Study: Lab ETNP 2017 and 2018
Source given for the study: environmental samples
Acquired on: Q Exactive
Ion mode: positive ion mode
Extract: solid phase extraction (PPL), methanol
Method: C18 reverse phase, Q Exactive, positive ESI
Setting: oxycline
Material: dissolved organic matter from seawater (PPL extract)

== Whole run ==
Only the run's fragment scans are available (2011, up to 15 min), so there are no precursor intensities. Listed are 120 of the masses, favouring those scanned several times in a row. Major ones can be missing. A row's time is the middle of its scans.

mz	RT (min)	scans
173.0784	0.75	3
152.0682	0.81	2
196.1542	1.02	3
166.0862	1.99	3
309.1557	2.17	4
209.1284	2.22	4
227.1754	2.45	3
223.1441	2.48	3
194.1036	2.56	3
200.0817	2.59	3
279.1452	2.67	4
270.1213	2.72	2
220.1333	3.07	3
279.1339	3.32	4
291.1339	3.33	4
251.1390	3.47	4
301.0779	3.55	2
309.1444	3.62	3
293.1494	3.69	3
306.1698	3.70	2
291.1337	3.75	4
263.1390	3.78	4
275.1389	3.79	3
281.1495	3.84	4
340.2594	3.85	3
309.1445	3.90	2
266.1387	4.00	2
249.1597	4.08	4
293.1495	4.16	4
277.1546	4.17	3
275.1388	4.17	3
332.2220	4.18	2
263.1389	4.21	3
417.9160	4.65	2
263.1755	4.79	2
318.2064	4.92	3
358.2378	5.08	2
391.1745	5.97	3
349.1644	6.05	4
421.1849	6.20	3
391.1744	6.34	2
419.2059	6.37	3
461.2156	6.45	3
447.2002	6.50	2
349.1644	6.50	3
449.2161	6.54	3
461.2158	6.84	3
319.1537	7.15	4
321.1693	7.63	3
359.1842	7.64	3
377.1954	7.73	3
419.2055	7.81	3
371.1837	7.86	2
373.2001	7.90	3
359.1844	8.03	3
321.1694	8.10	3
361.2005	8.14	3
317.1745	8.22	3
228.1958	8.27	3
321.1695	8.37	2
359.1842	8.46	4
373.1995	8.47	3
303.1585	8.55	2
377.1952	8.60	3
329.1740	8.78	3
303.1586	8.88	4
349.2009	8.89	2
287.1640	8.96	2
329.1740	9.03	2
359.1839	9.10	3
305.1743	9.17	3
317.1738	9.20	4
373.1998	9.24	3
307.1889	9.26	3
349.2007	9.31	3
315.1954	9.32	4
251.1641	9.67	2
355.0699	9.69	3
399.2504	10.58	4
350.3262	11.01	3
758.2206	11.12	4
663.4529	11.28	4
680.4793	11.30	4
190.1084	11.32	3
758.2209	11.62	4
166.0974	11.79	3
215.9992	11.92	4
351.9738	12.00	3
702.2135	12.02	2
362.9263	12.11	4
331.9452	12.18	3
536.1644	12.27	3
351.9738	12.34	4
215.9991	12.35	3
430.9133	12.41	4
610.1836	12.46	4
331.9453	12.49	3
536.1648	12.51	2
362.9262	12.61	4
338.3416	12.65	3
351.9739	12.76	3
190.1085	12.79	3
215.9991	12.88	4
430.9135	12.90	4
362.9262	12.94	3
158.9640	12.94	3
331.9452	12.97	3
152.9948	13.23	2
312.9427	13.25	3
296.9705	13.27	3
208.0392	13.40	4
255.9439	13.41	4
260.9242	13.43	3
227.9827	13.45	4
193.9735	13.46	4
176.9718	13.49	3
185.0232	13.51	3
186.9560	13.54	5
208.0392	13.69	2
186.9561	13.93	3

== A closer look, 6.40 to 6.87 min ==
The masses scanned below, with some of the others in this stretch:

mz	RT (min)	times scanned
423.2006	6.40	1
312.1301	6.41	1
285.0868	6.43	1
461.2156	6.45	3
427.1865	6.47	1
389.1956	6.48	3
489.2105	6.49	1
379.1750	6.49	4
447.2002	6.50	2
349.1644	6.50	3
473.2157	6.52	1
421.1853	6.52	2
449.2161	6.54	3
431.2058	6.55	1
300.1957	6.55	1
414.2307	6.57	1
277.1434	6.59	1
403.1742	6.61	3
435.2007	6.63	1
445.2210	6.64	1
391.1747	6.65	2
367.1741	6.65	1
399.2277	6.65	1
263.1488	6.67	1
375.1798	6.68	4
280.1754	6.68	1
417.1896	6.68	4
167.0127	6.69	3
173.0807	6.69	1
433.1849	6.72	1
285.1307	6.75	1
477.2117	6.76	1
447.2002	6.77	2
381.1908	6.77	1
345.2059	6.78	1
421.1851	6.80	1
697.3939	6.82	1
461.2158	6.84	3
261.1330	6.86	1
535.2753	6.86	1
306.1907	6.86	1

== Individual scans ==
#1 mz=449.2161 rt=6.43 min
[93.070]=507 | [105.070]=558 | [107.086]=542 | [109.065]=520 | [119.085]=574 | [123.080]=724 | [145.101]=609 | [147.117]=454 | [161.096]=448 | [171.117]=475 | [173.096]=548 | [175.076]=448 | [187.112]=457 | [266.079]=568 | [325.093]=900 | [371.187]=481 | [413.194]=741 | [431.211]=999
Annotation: Tentative composition C24H33O8+.
Assigned peaks: 93.070 C7H9+ | 105.070 C8H9+ | 107.086 C8H11+ | 109.065 C7H9O+ | 119.085 C9H11+ | 123.080 C8H11O+ | 145.101 C11H13+ | 147.117 C11H15+ | 161.096 C11H13O+ | 171.117 C13H15+ | 173.096 C12H13O+ | 175.076 C11H11O2+ | 187.112 C13H15O+ | 266.079 C13H14O6+• | 325.093 C15H17O8+ (C9H16 lost) | 413.194 C24H29O6+ (2 H2O lost)

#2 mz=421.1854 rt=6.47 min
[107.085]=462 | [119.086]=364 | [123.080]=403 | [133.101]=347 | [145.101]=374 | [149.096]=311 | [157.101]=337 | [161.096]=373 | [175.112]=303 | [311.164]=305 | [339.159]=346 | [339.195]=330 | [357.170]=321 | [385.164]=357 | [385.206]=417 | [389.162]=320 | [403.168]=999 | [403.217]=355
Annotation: Mass differences fit 2 H2O to 385.164, CH2O2 + H2O to 357.170. Low-mass fragments fit 157.101 C12H13+, 149.096 C10H13O+, 145.101 C11H13+, 133.101 C10H13+, 123.080 C8H11O+, 119.086 C9H11+, 107.085 C8H11+. No formula scored well. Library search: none.

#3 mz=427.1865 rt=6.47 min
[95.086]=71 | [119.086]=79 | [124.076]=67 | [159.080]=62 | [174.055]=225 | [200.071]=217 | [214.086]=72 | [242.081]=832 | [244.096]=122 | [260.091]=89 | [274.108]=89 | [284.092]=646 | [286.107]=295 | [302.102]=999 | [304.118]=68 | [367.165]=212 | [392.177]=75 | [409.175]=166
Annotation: Ion formula C23H27N2O6+; adduct and structure open.
Assigned peaks: 95.086 C7H11+ | 119.086 C9H11+ | 124.076 C7H10NO+ | 159.080 C11H11O+ | 174.055 C10H8NO2+ | 200.071 C12H10NO2+ | 214.086 C13H12NO2+ | 242.081 C14H12NO3+ (C9H15NO3 lost) | 244.096 C14H14NO3+ (C9H13NO3 lost) | 260.091 C14H14NO4+ (C9H13NO2 lost) | 274.108 C15H16NO4+ (C8H11NO2 lost) | 284.092 C16H14NO4+ (C7H13NO2 lost) | 286.107 C16H16NO4+ (C7H11NO2 lost) | 302.102 C16H16NO5+ (C7H11NO lost) | 304.118 C16H18NO5+ (C7H9NO lost) | 367.165 C21H23N2O4+ (C2H4O2 lost) | 409.175 C23H25N2O5+ (H2O lost)

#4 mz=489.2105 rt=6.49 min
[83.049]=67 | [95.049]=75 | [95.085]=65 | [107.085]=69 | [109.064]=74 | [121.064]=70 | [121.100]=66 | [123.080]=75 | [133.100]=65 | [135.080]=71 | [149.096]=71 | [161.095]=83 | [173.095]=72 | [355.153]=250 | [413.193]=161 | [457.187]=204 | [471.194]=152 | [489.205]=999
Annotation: Low-mass fragments fit 107.085 C8H11+, 95.085 C7H11+, 83.049 C5H7O+. No formula scored well. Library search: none.

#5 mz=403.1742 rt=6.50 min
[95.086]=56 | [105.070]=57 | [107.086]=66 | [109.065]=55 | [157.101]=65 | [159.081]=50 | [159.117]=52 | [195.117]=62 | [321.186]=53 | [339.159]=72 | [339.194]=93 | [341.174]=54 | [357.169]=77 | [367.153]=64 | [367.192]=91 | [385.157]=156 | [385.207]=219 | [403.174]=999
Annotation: Ion formula C22H27O7+; adduct and structure open. This scan alone may not settle the call.
Assigned peaks: 95.086 C7H11+ | 105.070 C8H9+ | 107.086 C8H11+ | 109.065 C7H9O+ | 157.101 C12H13+ | 159.081 C11H11O+ | 159.117 C12H15+ | 195.117 C15H15+ | 339.159 C21H23O4+ (CH2O2 + H2O lost) | 341.174 C21H25O4+ (CH2O3 lost) | 357.169 C21H25O5+ (CH2O2 lost) | 367.153 C22H23O5+ (2 H2O lost) | 403.174 precursor

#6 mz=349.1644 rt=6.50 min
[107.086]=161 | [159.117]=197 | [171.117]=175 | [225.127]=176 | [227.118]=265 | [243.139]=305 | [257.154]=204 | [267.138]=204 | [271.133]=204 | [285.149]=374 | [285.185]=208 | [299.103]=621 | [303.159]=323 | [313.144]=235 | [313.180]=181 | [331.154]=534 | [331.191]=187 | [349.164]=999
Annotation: Ion formula C19H25O6+; adduct and structure open.
Assigned peaks: 107.086 C8H11+ | 159.117 C12H15+ (C7H10O6 lost) | 171.117 C13H15+ (C6H10O6 lost) | 225.127 C16H17O+ (C3H8O5 lost) | 243.139 C16H19O2+ (C3H6O4 lost) | 257.154 C17H21O2+ (C2H4O4 lost) | 267.138 C18H19O2+ | 271.133 C17H19O3+ (C2H6O3 lost) | 285.149 C18H21O3+ (CH2O2 + H2O lost) | 303.159 C18H23O4+ (CH2O2 lost) | 313.144 C19H21O4+ (2 H2O lost) | 331.154 C19H23O5+ (H2O lost) | 349.164 precursor

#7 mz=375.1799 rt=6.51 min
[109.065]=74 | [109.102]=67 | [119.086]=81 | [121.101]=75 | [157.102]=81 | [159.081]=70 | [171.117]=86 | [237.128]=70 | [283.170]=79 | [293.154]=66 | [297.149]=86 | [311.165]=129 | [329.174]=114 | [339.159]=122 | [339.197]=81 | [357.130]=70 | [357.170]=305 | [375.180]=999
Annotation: Ion C21H27O6+, likely [M+H]+ of C21H26O6; structure open.
Assigned peaks: 109.065 C7H9O+ | 109.102 C8H13+ | 119.086 C9H11+ | 121.101 C9H13+ | 157.102 C12H13+ | 159.081 C11H11O+ | 171.117 C13H15+ | 237.128 C17H17O+ (C4H10O5 lost) | 283.170 C19H23O2+ (C2H4O4 lost) | 293.154 C20H21O2+ | 297.149 C19H21O3+ (C2H6O3 lost) | 329.174 C20H25O4+ (CH2O2 lost) | 339.159 C21H23O4+ (2 H2O lost) | 357.170 C21H25O5+ (H2O lost) | 375.180 precursor

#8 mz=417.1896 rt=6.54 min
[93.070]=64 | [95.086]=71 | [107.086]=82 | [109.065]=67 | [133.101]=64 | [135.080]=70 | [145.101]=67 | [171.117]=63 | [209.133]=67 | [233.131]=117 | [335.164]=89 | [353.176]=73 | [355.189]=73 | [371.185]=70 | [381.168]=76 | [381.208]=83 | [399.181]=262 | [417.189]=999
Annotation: Tentative composition C23H29O7+.
Assigned peaks: 93.070 C7H9+ | 95.086 C7H11+ | 107.086 C8H11+ | 109.065 C7H9O+ | 133.101 C10H13+ | 135.080 C9H11O+ | 145.101 C11H13+ | 171.117 C13H15+ | 209.133 C16H17+ | 335.164 C22H23O3+ | 353.176 C22H25O4+ (CH2O2 + H2O lost) | 355.189 C22H27O4+ (CH2O3 lost) | 371.185 C22H27O5+ (CH2O2 lost) | 399.181 C23H27O6+ (H2O lost) | 417.189 precursor

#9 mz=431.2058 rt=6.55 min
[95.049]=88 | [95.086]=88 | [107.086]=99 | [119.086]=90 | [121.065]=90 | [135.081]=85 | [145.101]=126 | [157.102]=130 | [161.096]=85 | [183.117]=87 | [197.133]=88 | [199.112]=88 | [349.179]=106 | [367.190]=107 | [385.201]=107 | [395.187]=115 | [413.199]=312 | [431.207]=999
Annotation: Tentative composition C25H27N4O3+.
Assigned peaks: 95.049 C6H7O+ | 95.086 C7H11+ | 107.086 C8H11+ | 119.086 C9H11+ | 121.065 C8H9O+ | 135.081 C9H11O+ | 145.101 C11H13+ | 157.102 C12H13+ | 161.096 C11H13O+ | 183.117 C14H15+ | 197.133 C15H17+ | 199.112 C14H15O+ | 349.179 C23H25O3+ (C2H2N4 lost) | 367.190 C21H25N3O3+• | 385.201 C24H25N4O+ (CH2O2 lost) | 395.187 C25H23N4O+ (2 H2O lost) | 431.207 precursor

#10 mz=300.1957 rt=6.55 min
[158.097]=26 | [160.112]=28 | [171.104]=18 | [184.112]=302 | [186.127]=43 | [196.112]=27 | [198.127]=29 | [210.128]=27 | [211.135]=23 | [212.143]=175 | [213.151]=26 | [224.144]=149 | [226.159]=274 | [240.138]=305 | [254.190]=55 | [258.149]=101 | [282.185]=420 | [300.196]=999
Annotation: Ion C19H26NO2+, likely [M+H]+ of C19H25NO2; structure open.
Assigned peaks: 158.097 C11H12N+ (C8H14O2 lost) | 160.112 C11H14N+ (C8H12O2 lost) | 184.112 C13H14N+ (C6H12O2 lost) | 186.127 C13H16N+ (C6H10O2 lost) | 196.112 C14H14N+ (C5H12O2 lost) | 198.127 C14H16N+ (C5H10O2 lost) | 210.128 C15H16N+ (C4H10O2 lost) | 212.143 C15H18N+ (C4H8O2 lost) | 224.144 C16H18N+ (C3H8O2 lost) | 226.159 C16H20N+ (C3H6O2 lost) | 240.138 C16H18NO+ (C3H8O lost) | 254.190 C18H24N+ (CH2O2 lost) | 258.149 C16H20NO2+ (C3H6 lost) | 282.185 C19H24NO+ (H2O lost) | 300.196 precursor

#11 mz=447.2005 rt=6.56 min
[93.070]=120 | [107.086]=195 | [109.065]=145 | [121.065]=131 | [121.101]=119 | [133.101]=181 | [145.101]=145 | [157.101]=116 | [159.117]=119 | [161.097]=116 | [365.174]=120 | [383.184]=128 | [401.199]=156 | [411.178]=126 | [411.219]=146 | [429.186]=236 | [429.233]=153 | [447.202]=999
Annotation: Ion formula C24H31O8+; adduct and structure open.
Assigned peaks: 93.070 C7H9+ | 107.086 C8H11+ | 109.065 C7H9O+ | 121.065 C8H9O+ | 121.101 C9H13+ | 133.101 C10H13+ | 145.101 C11H13+ | 157.101 C12H13+ | 159.117 C12H15+ | 161.097 C11H13O+ | 365.174 C23H25O4+ | 383.184 C23H27O5+ (CH2O2 + H2O lost) | 447.202 precursor

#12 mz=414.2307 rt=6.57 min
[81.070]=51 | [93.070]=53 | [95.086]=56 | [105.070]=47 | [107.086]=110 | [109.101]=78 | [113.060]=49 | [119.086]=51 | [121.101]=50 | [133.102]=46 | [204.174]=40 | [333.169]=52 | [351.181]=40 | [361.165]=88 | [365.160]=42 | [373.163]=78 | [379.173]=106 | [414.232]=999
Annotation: Low-mass fragments fit 133.102 C10H13+, 121.101 C9H13+, 119.086 C9H11+, 113.060 C6H9O2+, 109.101 C8H13+, 107.086 C8H11+, 105.070 C8H9+, 95.086 C7H11+, 93.070 C7H9+, 81.070 C6H9+. No formula scored well. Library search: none.

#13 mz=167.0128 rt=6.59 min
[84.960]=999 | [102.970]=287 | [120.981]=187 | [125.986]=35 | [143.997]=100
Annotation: Reads as inorganic or metal-containing ion.

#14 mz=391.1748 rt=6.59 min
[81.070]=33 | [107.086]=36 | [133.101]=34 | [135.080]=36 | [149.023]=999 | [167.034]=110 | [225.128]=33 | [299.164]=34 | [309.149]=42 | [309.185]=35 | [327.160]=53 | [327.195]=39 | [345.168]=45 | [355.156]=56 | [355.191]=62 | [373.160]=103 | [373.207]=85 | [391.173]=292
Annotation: Ion C21H27O7+, likely [M+H]+ of C21H26O7; structure open.
Assigned peaks: 149.023 C8H5O3+ | 167.034 C8H7O4+ | 309.149 C20H21O3+ | 327.160 C20H23O4+ (CH2O2 + H2O lost) | 391.173 precursor
Chance of each structure for C21H26O7 [M+H]+: Salvinorin B, COC(=O)C1CC(O)C(=O)C2C1(C)CCC1C(=O)OC(c3ccoc3)CC12C (0.24) | C=C1CC23CC1(O)CCC2C12C=COC(O1)C(C)(C(=O)OC)C2C3C(=O)OC (0.10) | CCOC(=O)C1CC(O)CC2C1C1CC3(OC(c4ccoc4)CC23C)C(=O)O1 (0.06) | something else (0.60)

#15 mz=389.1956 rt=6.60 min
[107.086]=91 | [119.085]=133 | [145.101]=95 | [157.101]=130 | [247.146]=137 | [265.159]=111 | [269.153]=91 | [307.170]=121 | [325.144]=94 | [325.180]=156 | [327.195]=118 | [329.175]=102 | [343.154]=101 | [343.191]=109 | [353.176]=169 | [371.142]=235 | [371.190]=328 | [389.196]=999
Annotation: Ion C22H29O6+, likely [M+H]+ of C22H28O6; structure open.
Assigned peaks: 107.086 C8H11+ | 119.085 C9H11+ | 145.101 C11H13+ | 157.101 C12H13+ | 265.159 C19H21O+ (C3H8O5 lost) | 269.153 C18H21O2+ (C4H8O4 lost) | 307.170 C21H23O2+ | 325.144 C20H21O4+ | 325.180 C21H25O3+ (CH2O2 + H2O lost) | 327.195 C21H27O3+ (CH2O3 lost) | 329.175 C20H25O4+ (C2H4O2 lost) | 343.154 C20H23O5+ (C2H6O lost) | 343.191 C21H27O4+ (CH2O2 lost) | 353.176 C22H25O4+ (2 H2O lost) | 389.196 precursor

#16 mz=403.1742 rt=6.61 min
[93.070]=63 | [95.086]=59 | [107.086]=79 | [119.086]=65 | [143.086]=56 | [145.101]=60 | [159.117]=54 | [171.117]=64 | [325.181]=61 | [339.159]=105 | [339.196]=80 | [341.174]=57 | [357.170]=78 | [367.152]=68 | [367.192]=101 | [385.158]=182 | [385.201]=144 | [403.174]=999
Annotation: Tentative composition C22H27O7+.
Assigned peaks: 93.070 C7H9+ | 95.086 C7H11+ | 107.086 C8H11+ | 119.086 C9H11+ | 143.086 C11H11+ | 145.101 C11H13+ | 159.117 C12H15+ | 171.117 C13H15+ | 339.159 C21H23O4+ (CH2O2 + H2O lost) | 341.174 C21H25O4+ (CH2O3 lost) | 357.170 C21H25O5+ (CH2O2 lost) | 403.174 precursor

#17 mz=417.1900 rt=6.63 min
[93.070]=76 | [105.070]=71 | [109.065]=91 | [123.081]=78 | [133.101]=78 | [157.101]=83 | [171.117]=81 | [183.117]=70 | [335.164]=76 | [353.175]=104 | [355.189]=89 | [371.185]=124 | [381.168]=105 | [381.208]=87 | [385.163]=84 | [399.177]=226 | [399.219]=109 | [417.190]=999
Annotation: Ion formula C23H29O7+; adduct and structure open. This scan alone may not settle the call.
Assigned peaks: 93.070 C7H9+ | 105.070 C8H9+ | 109.065 C7H9O+ | 123.081 C8H11O+ | 133.101 C10H13+ | 157.101 C12H13+ | 171.117 C13H15+ | 183.117 C14H15+ | 335.164 C22H23O3+ | 353.175 C22H25O4+ (CH2O2 + H2O lost) | 355.189 C22H27O4+ (CH2O3 lost) | 371.185 C22H27O5+ (CH2O2 lost) | 385.163 C22H25O6+ (CH4O lost) | 417.190 precursor

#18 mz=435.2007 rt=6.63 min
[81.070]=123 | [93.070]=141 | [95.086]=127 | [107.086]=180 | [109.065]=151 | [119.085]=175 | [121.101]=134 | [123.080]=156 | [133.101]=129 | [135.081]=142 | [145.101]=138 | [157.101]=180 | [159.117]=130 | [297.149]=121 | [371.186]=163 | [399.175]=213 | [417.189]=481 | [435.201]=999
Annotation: Ion C23H31O8+, likely [M+H]+ of C23H30O8; structure open.
Assigned peaks: 81.070 C6H9+ | 93.070 C7H9+ | 95.086 C7H11+ | 107.086 C8H11+ | 109.065 C7H9O+ | 119.085 C9H11+ | 121.101 C9H13+ | 123.080 C8H11O+ | 133.101 C10H13+ | 135.081 C9H11O+ | 145.101 C11H13+ | 157.101 C12H13+ | 159.117 C12H15+ | 297.149 C19H21O3+ (C4H10O5 lost) | 371.186 C22H27O5+ (CH2O2 + H2O lost) | 435.201 precursor

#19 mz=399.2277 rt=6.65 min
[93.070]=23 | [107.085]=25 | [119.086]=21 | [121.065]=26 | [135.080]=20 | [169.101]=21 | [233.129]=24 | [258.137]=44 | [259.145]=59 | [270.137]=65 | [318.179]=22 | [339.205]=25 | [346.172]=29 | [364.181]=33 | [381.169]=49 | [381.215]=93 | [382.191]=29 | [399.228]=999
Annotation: Tentative composition C23H31N2O4+.
Assigned peaks: 93.070 C7H9+ | 107.085 C8H11+ | 119.086 C9H11+ | 121.065 C8H9O+ | 135.080 C9H11O+ | 169.101 C13H13+ | 233.129 C13H17N2O2+ (C10H14O2 lost) | 258.137 C15H18N2O2+• | 259.145 C15H19N2O2+ (C8H12O2 lost) | 270.137 C16H18N2O2+• | 399.228 precursor
Chance of each structure for C23H30N2O4 [M+H]+: CC(=O)C1CCC2C3CCC4=CC(=O)CCC4(C)C3C(OC(=O)C=[N+]=[N-])CC12C (0.20) | something else (0.80)

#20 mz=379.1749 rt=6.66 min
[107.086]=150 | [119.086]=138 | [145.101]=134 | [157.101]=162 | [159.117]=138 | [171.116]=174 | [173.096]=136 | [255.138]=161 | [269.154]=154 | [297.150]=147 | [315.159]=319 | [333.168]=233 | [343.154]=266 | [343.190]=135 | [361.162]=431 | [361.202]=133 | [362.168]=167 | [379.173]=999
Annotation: Ion C20H27O7+, likely [M+H]+ of C20H26O7; structure open.
Assigned peaks: 107.086 C8H11+ | 119.086 C9H11+ | 145.101 C11H13+ | 157.101 C12H13+ | 159.117 C12H15+ | 171.116 C13H15+ | 173.096 C12H13O+ | 255.138 C17H19O2+ (C3H8O5 lost) | 269.154 C18H21O2+ (C2H6O5 lost) | 315.159 C19H23O4+ (CH2O2 + H2O lost) | 343.154 C20H23O5+ (2 H2O lost) | 379.173 precursor

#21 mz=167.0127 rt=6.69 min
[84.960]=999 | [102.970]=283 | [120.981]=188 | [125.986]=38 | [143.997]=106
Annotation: Reads as inorganic or metal-containing ion.

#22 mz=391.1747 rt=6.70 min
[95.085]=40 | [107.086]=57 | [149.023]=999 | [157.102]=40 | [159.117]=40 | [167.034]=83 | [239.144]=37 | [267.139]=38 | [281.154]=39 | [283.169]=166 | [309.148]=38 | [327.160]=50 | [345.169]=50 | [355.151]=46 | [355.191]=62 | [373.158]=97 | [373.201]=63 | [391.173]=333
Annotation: Ion C21H27O7+, likely [M+H]+ of C21H26O7; structure open.
Assigned peaks: 107.086 C8H11+ | 149.023 C8H5O3+ | 167.034 C8H7O4+ | 283.169 C19H23O2+ (C2H4O5 lost) | 345.169 C20H25O5+ (CH2O2 lost) | 391.173 precursor

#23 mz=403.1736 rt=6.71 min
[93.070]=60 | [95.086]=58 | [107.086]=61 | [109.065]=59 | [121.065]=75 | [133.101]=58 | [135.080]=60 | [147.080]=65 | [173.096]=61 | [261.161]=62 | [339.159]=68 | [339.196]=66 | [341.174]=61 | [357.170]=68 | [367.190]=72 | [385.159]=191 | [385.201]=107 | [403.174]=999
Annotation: Tentative composition C22H27O7+. This scan alone may not settle the call.
Assigned peaks: 93.070 C7H9+ | 95.086 C7H11+ | 107.086 C8H11+ | 109.065 C7H9O+ | 121.065 C8H9O+ | 133.101 C10H13+ | 135.080 C9H11O+ | 147.080 C10H11O+ | 173.096 C12H13O+ | 339.159 C21H23O4+ (CH2O2 + H2O lost) | 341.174 C21H25O4+ (CH2O3 lost) | 357.170 C21H25O5+ (CH2O2 lost) | 403.174 precursor

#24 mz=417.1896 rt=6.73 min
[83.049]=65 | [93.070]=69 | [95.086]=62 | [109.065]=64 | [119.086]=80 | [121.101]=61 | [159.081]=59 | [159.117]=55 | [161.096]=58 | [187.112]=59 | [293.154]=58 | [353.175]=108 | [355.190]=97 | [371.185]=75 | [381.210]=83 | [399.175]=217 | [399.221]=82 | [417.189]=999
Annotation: Tentative composition C23H29O7+.
Assigned peaks: 83.049 C5H7O+ | 93.070 C7H9+ | 95.086 C7H11+ | 109.065 C7H9O+ | 119.086 C9H11+ | 121.101 C9H13+ | 159.081 C11H11O+ | 159.117 C12H15+ | 161.096 C11H13O+ | 187.112 C13H15O+ | 293.154 C20H21O2+ (C3H8O5 lost) | 353.175 C22H25O4+ (CH2O2 + H2O lost) | 355.190 C22H27O4+ (CH2O3 lost) | 371.185 C22H27O5+ (CH2O2 lost) | 417.189 precursor

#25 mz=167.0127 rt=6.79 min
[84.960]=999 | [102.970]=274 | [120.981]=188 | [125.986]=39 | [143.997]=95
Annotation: Reads as inorganic or metal-containing ion.

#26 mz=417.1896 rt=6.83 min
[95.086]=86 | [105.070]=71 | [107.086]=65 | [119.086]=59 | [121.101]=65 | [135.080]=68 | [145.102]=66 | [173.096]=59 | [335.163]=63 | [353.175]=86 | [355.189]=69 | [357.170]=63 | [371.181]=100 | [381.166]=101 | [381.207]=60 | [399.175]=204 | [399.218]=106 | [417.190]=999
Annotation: Ion C23H29O7+, likely [M+H]+ of C23H28O7; structure open. This scan alone may not settle the call.
Assigned peaks: 95.086 C7H11+ | 105.070 C8H9+ | 107.086 C8H11+ | 119.086 C9H11+ | 121.101 C9H13+ | 135.080 C9H11O+ | 145.102 C11H13+ | 173.096 C12H13O+ | 335.163 C22H23O3+ | 353.175 C22H25O4+ (CH2O2 + H2O lost) | 357.170 C21H25O5+ (C2H4O2 lost) | 417.190 precursor

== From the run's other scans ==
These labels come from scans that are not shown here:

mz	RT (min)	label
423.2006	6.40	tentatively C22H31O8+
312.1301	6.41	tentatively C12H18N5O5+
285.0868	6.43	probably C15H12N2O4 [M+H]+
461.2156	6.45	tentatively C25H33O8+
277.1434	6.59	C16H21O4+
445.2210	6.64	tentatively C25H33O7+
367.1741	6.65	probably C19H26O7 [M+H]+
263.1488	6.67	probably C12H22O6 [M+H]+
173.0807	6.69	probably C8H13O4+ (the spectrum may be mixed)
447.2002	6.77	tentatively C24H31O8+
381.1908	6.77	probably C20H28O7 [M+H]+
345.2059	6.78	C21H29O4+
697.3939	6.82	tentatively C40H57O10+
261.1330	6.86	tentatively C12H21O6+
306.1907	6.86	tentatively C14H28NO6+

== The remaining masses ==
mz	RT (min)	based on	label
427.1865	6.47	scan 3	C23H27N2O6+
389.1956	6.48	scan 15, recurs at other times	probably C22H28O6 [M+H]+ (perhaps background, or a peak's tail)
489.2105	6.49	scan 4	unknown
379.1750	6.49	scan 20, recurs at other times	probably C20H26O7 [M+H]+ (perhaps background, or a peak's tail)
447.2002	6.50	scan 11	C24H31O8+
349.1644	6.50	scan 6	C19H25O6+
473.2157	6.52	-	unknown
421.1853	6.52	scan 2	unknown
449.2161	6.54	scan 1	tentatively C24H33O8+
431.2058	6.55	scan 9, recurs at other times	tentatively C25H27N4O3+ (perhaps background, or a peak's tail)
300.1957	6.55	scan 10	probably C19H25NO2 [M+H]+
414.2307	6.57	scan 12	unknown
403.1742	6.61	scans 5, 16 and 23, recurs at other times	probably C22H27O7+ (perhaps background, or a peak's tail)
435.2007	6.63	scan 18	probably C23H30O8 [M+H]+
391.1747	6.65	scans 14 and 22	probably C21H26O7 [M+H]+
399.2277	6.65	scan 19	tentatively C23H31N2O4+
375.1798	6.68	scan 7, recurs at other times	probably C21H26O6 [M+H]+ (perhaps background, or a peak's tail)
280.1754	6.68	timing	probably [M+NH4]+ of the molecule that gives 263.1488 (C12H22O6)
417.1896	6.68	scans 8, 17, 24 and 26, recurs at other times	probably C23H28O7 [M+H]+ (perhaps background, or a peak's tail)
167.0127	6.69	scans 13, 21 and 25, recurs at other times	probably an inorganic or metal-containing ion (perhaps background, or a peak's tail)
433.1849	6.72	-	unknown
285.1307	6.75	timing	probably [M+Na]+ of the molecule that gives 263.1488 (C12H22O6)
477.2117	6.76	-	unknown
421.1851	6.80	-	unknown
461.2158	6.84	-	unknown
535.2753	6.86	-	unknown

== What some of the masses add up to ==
- At 6.67 min, 3 masses probably come from one molecule, C12H22O6: 263.1488 [M+H]+, 285.1307 [M+Na]+ and 280.1754 [M+NH4]+.